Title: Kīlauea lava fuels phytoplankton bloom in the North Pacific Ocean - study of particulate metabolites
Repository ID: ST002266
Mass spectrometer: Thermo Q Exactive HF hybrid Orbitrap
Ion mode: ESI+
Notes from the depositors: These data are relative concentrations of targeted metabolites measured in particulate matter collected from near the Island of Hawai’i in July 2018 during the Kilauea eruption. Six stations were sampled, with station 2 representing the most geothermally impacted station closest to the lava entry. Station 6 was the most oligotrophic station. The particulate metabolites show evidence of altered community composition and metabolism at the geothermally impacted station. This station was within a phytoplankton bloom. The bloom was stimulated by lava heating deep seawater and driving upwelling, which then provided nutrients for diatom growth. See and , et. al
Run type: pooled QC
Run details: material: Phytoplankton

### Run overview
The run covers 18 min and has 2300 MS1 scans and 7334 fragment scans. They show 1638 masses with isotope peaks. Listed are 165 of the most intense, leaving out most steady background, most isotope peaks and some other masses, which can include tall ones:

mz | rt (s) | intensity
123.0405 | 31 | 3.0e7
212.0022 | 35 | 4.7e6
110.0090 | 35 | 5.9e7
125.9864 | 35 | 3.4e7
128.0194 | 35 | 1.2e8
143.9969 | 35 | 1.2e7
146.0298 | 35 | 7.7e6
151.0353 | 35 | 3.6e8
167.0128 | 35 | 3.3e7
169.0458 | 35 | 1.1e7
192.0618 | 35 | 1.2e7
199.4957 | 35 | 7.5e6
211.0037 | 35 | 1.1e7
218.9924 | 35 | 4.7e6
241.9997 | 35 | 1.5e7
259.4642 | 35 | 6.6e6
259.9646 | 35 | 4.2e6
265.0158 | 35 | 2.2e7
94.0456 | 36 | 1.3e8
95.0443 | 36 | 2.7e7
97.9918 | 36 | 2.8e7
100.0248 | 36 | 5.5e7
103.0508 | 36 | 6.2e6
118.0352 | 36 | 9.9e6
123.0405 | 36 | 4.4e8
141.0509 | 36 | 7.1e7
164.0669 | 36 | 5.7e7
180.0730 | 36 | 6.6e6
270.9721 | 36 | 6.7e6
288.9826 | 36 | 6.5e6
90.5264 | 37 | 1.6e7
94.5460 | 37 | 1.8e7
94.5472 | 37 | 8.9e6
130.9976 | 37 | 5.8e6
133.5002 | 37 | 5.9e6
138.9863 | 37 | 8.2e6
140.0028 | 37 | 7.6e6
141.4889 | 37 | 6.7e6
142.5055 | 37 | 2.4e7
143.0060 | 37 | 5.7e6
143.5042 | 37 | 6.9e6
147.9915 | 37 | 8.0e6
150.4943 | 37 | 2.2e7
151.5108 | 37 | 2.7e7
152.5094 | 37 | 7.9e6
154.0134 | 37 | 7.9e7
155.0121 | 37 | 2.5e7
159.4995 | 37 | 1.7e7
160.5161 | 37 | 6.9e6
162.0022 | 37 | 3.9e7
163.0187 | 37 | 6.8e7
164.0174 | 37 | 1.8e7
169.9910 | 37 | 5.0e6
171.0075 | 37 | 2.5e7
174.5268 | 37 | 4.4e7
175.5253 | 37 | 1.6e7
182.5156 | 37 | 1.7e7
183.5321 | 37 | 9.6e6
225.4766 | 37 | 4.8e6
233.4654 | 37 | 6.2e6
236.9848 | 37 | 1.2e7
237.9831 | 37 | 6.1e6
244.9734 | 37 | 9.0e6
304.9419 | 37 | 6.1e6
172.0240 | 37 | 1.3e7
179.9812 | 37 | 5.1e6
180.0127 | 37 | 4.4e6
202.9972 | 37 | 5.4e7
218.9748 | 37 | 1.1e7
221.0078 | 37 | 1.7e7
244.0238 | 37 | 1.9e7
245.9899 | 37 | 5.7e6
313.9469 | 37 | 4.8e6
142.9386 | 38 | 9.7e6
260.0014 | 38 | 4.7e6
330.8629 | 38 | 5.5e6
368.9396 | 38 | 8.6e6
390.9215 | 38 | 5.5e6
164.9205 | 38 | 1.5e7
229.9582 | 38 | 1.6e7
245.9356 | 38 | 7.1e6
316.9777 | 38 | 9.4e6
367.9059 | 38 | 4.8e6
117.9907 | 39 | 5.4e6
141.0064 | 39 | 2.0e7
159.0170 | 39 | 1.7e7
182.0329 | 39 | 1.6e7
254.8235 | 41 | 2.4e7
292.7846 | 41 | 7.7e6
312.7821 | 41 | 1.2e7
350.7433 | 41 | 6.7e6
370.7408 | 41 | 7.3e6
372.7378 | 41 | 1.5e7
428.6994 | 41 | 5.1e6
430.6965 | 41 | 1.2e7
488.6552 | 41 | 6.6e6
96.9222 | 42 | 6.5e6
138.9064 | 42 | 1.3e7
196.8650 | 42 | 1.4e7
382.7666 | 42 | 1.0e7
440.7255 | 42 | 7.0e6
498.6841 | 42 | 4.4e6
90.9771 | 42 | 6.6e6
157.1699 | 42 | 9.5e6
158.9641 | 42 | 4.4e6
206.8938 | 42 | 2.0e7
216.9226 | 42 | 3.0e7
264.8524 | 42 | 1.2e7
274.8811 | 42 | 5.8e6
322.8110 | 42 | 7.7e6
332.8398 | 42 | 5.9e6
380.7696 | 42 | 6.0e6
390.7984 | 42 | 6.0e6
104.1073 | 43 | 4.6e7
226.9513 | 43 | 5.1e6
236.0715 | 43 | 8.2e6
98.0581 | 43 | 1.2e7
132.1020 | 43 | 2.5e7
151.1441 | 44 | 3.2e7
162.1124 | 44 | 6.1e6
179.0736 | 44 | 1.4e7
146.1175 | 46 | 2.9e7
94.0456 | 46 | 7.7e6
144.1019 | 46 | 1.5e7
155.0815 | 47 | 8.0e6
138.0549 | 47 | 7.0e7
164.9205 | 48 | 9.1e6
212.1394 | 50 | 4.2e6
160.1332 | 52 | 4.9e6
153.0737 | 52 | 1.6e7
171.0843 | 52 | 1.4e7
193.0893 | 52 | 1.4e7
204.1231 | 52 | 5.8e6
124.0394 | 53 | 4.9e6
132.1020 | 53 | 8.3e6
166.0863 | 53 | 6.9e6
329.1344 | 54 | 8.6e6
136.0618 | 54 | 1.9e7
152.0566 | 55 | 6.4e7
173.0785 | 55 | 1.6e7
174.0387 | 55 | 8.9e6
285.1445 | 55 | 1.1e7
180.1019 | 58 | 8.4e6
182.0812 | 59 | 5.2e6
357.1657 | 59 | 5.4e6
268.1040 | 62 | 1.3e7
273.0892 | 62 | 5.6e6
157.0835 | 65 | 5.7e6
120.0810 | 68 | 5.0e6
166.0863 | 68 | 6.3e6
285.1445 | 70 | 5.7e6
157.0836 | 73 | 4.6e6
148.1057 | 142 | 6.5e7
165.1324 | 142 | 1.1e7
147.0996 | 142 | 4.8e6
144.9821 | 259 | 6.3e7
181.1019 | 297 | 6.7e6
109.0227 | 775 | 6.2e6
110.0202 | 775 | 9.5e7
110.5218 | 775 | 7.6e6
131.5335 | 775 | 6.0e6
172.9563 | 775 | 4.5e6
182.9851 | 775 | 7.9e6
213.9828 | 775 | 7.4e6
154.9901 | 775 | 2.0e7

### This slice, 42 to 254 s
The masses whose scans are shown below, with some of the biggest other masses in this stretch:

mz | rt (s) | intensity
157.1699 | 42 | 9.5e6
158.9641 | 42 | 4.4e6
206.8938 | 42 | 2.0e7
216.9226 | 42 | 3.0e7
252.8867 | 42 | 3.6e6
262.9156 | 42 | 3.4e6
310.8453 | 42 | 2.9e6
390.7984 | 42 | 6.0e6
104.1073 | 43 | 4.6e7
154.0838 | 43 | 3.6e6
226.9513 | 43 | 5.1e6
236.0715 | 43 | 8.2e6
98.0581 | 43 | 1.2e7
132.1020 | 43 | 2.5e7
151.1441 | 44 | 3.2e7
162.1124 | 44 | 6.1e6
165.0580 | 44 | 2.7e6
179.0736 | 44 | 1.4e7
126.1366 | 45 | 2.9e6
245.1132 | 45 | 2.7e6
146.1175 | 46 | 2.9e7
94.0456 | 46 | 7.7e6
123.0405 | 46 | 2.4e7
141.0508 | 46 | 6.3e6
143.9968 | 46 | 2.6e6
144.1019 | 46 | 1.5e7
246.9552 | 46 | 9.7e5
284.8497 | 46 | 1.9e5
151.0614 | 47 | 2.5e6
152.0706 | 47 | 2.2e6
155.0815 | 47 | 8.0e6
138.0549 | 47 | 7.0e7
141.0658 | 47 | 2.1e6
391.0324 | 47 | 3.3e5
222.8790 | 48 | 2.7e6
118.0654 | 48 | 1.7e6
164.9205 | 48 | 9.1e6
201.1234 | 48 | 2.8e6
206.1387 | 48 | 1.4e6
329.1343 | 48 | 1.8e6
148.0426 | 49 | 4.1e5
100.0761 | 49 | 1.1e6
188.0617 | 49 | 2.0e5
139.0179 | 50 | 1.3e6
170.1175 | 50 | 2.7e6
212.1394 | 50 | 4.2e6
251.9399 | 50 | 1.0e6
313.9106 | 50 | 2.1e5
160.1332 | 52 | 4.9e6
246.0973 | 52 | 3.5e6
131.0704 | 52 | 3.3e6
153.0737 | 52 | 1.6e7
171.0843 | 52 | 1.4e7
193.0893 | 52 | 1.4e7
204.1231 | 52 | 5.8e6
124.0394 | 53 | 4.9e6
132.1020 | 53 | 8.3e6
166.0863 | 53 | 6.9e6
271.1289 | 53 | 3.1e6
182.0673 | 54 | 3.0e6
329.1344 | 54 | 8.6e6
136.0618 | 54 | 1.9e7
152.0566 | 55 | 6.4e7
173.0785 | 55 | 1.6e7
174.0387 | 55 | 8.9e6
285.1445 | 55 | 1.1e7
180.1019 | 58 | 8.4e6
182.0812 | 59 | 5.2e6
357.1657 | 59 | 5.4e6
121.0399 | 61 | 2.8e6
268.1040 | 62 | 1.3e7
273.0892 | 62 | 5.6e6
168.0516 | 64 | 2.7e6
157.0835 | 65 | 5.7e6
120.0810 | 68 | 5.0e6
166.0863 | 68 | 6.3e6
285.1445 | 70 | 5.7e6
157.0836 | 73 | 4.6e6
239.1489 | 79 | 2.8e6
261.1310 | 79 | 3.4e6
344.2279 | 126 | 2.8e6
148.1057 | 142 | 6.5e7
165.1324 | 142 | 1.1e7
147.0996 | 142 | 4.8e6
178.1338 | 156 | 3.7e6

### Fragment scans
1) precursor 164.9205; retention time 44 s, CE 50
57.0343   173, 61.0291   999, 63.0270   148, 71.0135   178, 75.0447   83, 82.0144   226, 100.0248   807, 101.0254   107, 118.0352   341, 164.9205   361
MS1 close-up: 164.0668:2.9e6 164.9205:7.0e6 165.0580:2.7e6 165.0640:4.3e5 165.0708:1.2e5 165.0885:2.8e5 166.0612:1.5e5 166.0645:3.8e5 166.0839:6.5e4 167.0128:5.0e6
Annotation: No confident match or formula.

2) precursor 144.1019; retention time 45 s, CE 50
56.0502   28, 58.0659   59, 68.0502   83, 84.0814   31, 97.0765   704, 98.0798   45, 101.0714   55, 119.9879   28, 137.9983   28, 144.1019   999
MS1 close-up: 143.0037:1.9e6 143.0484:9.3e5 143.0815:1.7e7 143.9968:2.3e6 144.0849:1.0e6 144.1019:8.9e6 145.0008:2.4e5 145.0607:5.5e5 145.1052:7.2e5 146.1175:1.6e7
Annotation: Tentative composition C7H14NO2+.

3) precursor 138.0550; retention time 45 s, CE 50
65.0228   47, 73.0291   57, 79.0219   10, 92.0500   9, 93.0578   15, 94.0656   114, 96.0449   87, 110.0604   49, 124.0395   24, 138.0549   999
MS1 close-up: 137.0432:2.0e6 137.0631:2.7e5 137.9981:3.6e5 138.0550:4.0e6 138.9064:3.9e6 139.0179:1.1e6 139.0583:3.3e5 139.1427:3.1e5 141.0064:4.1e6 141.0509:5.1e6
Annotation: The ion is C7H8NO2+. Likely class: Pyridines and derivatives. Possibly formed in the source.
Annotated peaks:
73.0291 = C3H5O2+ (C4H3N lost)
92.0500 = C6H6N+ (CH2O2 lost)
93.0578 = C6H7N+•
94.0656 = C6H8N+ (CO2 lost)
96.0449 = C5H6NO+ (C2H2O lost)
110.0604 = C6H8NO+ (CO lost)
124.0395 = C6H6NO2+ (CH2 lost)
138.0549 = C7H8NO2+ (precursor)

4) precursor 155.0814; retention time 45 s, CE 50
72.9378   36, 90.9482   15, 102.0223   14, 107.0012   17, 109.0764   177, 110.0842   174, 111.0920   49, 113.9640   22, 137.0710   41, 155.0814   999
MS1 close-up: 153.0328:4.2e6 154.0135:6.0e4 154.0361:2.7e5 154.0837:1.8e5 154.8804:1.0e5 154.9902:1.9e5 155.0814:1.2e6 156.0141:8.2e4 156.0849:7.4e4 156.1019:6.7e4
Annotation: The ion is C7H11N2O2+.
Annotated peaks:
109.0764 = C6H9N2+ (CH2O2 lost)
111.0920 = C6H11N2+ (CO2 lost)
137.0710 = C7H9N2O+ (H2O lost)
155.0814 = C7H11N2O2+ (precursor)

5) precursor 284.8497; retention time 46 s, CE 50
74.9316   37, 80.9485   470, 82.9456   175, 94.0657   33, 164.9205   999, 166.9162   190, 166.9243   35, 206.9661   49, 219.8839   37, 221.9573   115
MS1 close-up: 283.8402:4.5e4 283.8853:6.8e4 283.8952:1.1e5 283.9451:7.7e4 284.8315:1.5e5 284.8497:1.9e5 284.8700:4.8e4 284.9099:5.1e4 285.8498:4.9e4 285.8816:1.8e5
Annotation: Reads as inorganic or metal-containing ion. The spectrum may be mixed.

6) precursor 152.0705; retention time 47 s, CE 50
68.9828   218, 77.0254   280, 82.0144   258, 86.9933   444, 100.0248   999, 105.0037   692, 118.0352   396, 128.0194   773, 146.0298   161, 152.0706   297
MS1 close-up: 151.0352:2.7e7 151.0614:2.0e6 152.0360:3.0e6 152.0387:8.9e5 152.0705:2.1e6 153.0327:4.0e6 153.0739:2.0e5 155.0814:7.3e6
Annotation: Tentative composition C8H10NO2+. Much of the strong signal is not assigned to this ion. The spectrum may be mixed.

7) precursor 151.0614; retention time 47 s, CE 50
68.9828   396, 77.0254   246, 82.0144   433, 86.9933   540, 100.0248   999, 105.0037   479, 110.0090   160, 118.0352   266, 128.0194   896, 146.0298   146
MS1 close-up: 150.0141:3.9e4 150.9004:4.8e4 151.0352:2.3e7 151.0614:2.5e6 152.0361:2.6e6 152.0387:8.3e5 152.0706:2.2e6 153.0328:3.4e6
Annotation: Tentative composition C6H7N4O+. The call may need more than this one scan. Much of the strong signal is not assigned to this ion. The spectrum may be mixed.

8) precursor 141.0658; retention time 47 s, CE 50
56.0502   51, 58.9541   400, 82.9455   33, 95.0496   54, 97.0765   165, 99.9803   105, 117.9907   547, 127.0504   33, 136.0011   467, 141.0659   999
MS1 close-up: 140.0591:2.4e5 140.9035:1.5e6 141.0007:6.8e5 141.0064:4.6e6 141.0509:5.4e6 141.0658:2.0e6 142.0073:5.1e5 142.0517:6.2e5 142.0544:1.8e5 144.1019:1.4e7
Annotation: Tentative composition C6H9N2O2+. The call may need more than this one scan. Much of the strong signal is not assigned to this ion. The spectrum may be mixed.

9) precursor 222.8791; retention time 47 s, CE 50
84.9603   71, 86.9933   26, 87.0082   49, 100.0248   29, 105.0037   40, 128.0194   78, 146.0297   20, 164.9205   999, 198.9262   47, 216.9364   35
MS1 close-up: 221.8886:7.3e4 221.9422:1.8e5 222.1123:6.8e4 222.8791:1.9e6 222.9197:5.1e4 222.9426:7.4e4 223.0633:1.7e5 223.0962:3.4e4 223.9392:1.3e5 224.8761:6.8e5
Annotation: Reads as inorganic or metal-containing ion.

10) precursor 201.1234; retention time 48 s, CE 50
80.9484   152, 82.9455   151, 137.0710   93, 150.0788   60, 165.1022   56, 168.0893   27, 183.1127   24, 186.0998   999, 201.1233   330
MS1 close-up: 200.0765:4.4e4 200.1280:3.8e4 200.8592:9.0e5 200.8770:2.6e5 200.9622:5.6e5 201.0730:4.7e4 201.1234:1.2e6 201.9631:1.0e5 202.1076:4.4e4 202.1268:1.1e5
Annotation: C9H17N2O3+; most likely C9H16N2O3 as [M+H]+. No structure assigned. The spectrum may be mixed.
Annotated peaks:
137.0710 = C7H9N2O+
165.1022 = C9H13N2O+ (2 H2O lost)
201.1233 = C9H17N2O3+ (precursor)
Structure candidates for C9H16N2O3 [M+H]+, most likely first:
CN=C1CC(O)(CO)CC(N)=C1OC (in silico): 0.13
something else: 0.87

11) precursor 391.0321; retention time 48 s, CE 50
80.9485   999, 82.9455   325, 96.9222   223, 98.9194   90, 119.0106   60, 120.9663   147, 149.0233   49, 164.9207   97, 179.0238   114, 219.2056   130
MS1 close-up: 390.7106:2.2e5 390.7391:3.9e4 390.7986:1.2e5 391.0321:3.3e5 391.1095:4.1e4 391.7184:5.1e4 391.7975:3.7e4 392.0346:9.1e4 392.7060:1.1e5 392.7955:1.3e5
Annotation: Reads as inorganic or metal-containing ion. The spectrum may be mixed.

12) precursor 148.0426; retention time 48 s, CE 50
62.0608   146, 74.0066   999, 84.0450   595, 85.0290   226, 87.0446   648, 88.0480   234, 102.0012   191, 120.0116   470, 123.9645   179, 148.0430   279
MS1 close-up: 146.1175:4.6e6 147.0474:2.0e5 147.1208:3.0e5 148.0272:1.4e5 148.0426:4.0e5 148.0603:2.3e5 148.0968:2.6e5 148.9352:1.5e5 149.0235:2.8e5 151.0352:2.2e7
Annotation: C5H10NO2S+; most likely C5H9NO2S as [M+H]+. No structure assigned. Likely class: Carboxylic acids and derivatives. The spectrum may be mixed.
Annotated peaks:
62.0608 = C2H8NO+ (C3H2OS lost)
74.0066 = C2H4NS+ (C3H6O2 lost)
84.0450 = C4H6NO+ (CH4OS lost)
85.0290 = C4H5O2+ (CH5NS lost)
87.0446 = C4H7O2+ (CH3NS lost)
102.0012 = C3H4NOS+ (C2H6O lost)
120.0116 = C3H6NO2S+ (C2H4 lost)
148.0430 = C5H10NO2S+ (precursor)

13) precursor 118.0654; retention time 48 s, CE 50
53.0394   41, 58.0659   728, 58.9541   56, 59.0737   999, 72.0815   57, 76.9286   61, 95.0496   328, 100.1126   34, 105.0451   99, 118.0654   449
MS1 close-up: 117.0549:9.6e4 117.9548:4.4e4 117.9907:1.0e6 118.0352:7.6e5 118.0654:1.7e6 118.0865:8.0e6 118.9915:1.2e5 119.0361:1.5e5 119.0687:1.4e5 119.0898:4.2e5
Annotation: The ion is C8H8N+. The spectrum may be mixed.

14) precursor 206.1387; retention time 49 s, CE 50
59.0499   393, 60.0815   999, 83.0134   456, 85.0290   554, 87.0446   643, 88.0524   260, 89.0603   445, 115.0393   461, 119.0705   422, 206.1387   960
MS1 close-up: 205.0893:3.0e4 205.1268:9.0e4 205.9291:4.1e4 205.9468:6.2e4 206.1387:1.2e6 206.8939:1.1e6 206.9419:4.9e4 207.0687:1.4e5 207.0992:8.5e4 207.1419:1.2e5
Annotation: The ion is C9H20NO4+.
Annotated peaks:
59.0499 = C3H7O+
60.0815 = C3H10N+
83.0134 = C4H3O2+
85.0290 = C4H5O2+
87.0446 = C4H7O2+
89.0603 = C4H9O2+
119.0705 = C5H11O3+ (C4H9NO lost)
206.1387 = C9H20NO4+ (precursor)
Structure candidates for C9H20NO4 [M]+, most likely first:
COC(C[N+](C)(C)C)C(OC)C(=O)O (in silico): 0.10
something else: 0.90

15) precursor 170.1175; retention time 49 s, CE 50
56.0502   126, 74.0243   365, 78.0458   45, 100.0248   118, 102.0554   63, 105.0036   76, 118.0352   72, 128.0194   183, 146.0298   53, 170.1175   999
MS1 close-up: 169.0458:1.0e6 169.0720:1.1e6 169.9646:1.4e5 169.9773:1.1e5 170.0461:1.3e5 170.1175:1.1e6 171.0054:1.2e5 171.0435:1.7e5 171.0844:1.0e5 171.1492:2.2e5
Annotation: Tentative composition C9H16NO2+.
Annotated peaks:
56.0502 = C3H6N+
74.0243 = C2H4NO2+ (C7H12 lost)
78.0458 = C6H6+•
102.0554 = C4H8NO2+ (C5H8 lost)
170.1175 = C9H16NO2+ (precursor)

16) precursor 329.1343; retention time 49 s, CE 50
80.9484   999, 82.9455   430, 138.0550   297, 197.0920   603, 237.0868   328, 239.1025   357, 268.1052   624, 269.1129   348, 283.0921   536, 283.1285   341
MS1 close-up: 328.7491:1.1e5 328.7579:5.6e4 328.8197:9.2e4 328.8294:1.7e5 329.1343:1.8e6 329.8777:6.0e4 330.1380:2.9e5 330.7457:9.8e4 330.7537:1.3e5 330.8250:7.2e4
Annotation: The ion is C14H21N2O7+.

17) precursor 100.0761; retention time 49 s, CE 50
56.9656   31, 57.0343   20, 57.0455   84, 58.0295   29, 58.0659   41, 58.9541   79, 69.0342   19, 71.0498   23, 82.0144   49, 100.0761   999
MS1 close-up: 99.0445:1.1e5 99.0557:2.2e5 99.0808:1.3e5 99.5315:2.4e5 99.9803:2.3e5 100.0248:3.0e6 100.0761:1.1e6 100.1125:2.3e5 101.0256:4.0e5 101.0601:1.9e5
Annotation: Losses from the precursor: C2H2O to 58.0659, C3H6 to 58.0295. The spectrum may be mixed.

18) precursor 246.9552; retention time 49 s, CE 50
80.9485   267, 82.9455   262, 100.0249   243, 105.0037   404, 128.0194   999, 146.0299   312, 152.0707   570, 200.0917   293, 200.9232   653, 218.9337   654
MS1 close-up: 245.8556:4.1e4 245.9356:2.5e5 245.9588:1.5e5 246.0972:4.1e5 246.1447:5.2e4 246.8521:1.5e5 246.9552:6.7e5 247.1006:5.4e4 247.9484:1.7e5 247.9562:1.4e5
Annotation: No annotation.

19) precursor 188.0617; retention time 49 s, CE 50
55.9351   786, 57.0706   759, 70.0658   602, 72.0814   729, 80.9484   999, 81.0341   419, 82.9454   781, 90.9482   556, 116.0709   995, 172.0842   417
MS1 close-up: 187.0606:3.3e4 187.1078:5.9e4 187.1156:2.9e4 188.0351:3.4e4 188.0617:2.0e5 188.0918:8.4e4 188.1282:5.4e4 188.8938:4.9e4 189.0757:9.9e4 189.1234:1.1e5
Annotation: Unassigned. The spectrum may be mixed.

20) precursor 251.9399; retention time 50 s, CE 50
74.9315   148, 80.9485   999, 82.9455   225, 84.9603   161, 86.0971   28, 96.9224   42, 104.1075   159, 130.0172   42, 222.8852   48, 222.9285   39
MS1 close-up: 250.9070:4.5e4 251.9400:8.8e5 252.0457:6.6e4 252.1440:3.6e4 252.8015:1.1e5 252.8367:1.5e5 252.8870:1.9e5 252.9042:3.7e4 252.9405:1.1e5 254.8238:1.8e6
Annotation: Reads as inorganic or metal-containing ion.

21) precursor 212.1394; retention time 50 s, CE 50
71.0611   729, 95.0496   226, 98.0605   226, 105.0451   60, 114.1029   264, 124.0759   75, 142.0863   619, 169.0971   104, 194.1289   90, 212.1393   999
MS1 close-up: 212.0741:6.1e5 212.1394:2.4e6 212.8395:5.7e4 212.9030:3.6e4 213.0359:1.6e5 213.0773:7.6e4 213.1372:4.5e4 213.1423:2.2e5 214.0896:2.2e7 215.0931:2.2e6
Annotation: The ion is C10H18N3O2+.
Annotated peaks:
71.0611 = C3H7N2+
95.0496 = C6H7O+
98.0605 = C5H8NO+
105.0451 = C6H5N2+
114.1029 = C5H12N3+ (C5H6O2 lost)
124.0759 = C7H10NO+ (C3H8N2O lost)
142.0863 = C7H12NO2+ (C3H6N2 lost)
169.0971 = C8H13N2O2+ (C2H5N lost)
194.1289 = C10H16N3O+ (H2O lost)
212.1393 = C10H18N3O2+ (precursor)

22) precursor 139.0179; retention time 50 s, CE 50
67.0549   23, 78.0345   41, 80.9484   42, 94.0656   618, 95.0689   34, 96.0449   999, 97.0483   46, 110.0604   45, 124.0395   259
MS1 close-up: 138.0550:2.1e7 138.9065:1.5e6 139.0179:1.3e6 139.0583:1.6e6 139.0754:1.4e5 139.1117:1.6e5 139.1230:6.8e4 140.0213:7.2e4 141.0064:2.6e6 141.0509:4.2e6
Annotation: Not annotated. The spectrum may be mixed.

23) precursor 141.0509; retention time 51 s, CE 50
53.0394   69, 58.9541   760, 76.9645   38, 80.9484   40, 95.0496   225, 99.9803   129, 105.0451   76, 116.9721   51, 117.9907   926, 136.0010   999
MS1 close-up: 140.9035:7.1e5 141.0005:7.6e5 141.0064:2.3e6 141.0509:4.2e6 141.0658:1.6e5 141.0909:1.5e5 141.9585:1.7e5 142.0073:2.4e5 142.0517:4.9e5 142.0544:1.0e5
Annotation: No annotation.

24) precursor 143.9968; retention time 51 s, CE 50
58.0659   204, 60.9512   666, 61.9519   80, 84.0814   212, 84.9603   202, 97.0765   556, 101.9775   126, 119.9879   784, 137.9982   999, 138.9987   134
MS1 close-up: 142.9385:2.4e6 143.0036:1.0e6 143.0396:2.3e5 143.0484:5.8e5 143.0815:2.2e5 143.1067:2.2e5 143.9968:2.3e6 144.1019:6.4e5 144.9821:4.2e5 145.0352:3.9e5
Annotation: Unassigned.

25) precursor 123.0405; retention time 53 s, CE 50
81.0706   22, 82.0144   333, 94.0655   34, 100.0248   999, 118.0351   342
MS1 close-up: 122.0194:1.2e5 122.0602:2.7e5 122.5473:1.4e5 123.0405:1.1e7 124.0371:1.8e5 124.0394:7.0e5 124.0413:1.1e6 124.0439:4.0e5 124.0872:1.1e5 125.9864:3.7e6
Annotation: Probably not a sample metabolite as such: magnesium adduct ion, MgC4H7N2O+.

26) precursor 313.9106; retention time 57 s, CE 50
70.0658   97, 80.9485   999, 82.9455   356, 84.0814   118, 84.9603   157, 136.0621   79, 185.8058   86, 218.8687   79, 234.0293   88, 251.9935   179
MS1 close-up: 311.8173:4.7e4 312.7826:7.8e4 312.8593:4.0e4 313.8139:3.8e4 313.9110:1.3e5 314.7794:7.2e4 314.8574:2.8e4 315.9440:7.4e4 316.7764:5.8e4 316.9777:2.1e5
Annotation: Reads as inorganic or metal-containing ion.

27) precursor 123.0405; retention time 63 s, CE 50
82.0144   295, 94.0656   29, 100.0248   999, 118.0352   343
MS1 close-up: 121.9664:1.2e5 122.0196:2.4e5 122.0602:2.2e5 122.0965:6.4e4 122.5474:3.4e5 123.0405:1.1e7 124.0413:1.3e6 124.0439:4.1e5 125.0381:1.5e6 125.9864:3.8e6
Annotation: Probably not a sample metabolite as such: magnesium adduct ion, MgC4H7N2O+.

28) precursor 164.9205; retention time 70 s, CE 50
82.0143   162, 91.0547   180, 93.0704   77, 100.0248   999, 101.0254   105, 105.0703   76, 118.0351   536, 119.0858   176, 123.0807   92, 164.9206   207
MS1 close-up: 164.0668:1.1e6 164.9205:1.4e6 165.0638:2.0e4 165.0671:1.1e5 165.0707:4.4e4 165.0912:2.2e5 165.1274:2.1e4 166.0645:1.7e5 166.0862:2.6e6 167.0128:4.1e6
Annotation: Unknown.

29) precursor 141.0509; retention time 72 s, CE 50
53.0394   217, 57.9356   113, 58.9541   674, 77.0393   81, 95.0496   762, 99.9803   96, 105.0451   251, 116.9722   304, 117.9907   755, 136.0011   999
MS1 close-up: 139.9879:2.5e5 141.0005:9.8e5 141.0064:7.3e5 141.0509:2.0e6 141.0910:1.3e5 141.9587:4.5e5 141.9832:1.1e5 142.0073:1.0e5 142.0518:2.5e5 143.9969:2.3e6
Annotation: Unassigned.

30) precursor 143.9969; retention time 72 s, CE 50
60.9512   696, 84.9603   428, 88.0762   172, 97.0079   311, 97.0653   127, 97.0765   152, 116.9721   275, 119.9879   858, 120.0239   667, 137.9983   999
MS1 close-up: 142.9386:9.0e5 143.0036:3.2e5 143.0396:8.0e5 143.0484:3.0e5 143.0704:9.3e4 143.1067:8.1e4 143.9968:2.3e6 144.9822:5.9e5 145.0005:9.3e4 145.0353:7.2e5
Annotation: Unknown.

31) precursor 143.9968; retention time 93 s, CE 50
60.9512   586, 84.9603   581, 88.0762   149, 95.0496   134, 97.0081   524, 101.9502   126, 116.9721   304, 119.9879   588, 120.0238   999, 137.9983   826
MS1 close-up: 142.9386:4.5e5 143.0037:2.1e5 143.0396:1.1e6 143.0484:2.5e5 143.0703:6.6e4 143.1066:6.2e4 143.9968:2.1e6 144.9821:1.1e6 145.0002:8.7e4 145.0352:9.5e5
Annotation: Losses from the precursor: C3H6 to 101.9502.

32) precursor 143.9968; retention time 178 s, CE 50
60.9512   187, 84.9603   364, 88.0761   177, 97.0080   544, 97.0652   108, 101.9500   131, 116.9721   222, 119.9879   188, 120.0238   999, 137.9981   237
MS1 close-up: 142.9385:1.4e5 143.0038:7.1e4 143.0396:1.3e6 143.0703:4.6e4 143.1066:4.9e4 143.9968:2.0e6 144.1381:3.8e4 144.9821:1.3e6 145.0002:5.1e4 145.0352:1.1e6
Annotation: Losses from the precursor: C3H6 to 101.9500.

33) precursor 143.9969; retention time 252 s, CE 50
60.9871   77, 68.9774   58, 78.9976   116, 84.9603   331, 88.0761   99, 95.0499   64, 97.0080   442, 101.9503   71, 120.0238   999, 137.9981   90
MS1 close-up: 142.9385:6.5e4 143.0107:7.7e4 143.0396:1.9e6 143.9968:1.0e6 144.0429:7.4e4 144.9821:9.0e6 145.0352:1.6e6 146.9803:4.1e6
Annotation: Unknown.

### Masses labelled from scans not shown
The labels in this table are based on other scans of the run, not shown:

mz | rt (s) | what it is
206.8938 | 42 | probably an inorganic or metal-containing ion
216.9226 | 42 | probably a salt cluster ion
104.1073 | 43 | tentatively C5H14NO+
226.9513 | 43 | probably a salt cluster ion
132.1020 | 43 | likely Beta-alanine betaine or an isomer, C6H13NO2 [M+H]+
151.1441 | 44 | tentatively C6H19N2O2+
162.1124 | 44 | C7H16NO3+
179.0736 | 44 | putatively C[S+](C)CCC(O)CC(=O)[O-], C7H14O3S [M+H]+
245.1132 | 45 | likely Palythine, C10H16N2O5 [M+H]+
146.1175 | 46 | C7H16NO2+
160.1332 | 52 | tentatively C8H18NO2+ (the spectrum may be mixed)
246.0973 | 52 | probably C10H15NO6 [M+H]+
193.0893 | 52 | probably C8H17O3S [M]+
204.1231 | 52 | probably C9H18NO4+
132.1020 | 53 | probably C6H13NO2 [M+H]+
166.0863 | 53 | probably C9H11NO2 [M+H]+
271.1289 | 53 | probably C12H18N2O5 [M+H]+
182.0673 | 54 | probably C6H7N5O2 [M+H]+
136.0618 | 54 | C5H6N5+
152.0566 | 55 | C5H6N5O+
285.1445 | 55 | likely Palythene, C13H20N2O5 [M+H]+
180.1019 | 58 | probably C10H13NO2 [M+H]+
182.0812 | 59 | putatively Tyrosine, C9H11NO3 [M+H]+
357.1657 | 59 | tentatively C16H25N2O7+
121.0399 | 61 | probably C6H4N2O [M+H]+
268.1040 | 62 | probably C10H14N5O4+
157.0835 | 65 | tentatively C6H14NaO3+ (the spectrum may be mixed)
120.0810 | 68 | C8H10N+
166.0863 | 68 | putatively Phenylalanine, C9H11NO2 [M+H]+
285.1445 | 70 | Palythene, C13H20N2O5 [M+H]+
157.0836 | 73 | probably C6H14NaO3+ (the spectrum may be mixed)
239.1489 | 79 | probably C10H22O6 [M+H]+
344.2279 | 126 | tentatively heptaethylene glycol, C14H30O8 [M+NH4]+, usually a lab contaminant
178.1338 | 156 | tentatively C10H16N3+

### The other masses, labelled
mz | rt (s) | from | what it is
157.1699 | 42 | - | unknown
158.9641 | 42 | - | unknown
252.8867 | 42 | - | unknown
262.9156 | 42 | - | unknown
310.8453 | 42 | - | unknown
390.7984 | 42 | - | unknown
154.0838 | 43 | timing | probably [M+Na]+ of the molecule that gives 132.1020 (likely Beta-alanine betaine or an isomer)
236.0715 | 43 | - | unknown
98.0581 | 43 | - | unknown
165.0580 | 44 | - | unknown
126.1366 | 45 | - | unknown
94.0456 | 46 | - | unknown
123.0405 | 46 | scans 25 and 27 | probably a magnesium adduct ion
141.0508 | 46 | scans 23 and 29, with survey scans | probably an isotope peak of 138.0549
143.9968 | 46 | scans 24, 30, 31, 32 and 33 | unknown
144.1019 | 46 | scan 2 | tentatively C7H14NO2+
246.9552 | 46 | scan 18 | unknown
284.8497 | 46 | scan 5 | probably an inorganic or metal-containing ion
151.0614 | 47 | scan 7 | tentatively C6H7N4O+ (the spectrum may be mixed)
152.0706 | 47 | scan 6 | tentatively C8H10NO2+ (the spectrum may be mixed)
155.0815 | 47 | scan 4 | C7H11N2O2+
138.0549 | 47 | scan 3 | C7H8NO2+
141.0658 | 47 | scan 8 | tentatively C6H9N2O2+ (the spectrum may be mixed)
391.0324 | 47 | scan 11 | probably an inorganic or metal-containing ion
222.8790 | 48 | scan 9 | probably an inorganic or metal-containing ion
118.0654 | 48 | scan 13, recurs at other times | probably C8H8N+ (the spectrum may be mixed) (perhaps background, or a peak's tail)
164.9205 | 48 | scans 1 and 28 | unknown
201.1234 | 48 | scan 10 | probably C9H16N2O3 [M+H]+ (the spectrum may be mixed)
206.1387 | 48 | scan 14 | C9H20NO4+
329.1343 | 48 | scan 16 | probably C14H21N2O7+
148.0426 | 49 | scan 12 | probably C5H9NO2S [M+H]+ (the spectrum may be mixed)
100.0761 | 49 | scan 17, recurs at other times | unknown (perhaps background, or a peak's tail)
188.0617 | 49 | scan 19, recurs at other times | unknown (perhaps background, or a peak's tail)
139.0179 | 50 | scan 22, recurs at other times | unknown (perhaps background, or a peak's tail)
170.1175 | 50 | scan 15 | tentatively C9H16NO2+
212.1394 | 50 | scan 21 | C10H18N3O2+
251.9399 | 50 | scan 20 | probably an inorganic or metal-containing ion
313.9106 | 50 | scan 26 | probably an inorganic or metal-containing ion
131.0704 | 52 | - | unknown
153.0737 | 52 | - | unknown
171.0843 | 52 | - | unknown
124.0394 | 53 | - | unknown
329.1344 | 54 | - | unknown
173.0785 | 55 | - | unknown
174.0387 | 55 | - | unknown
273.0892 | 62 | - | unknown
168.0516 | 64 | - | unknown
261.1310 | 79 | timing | probably [M+Na]+ of the molecule that gives 239.1489 (C10H22O6)
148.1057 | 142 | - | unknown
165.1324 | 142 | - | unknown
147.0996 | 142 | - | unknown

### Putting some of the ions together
- At 43 s, 2 masses probably come from one molecule, likely Beta-alanine betaine or an isomer (C6H13NO2): 132.1020 [M+H]+ and 154.0838 [M+Na]+.
- At 79 s, 2 masses probably come from one molecule, C10H22O6: 239.1489 [M+H]+ and 261.1310 [M+Na]+.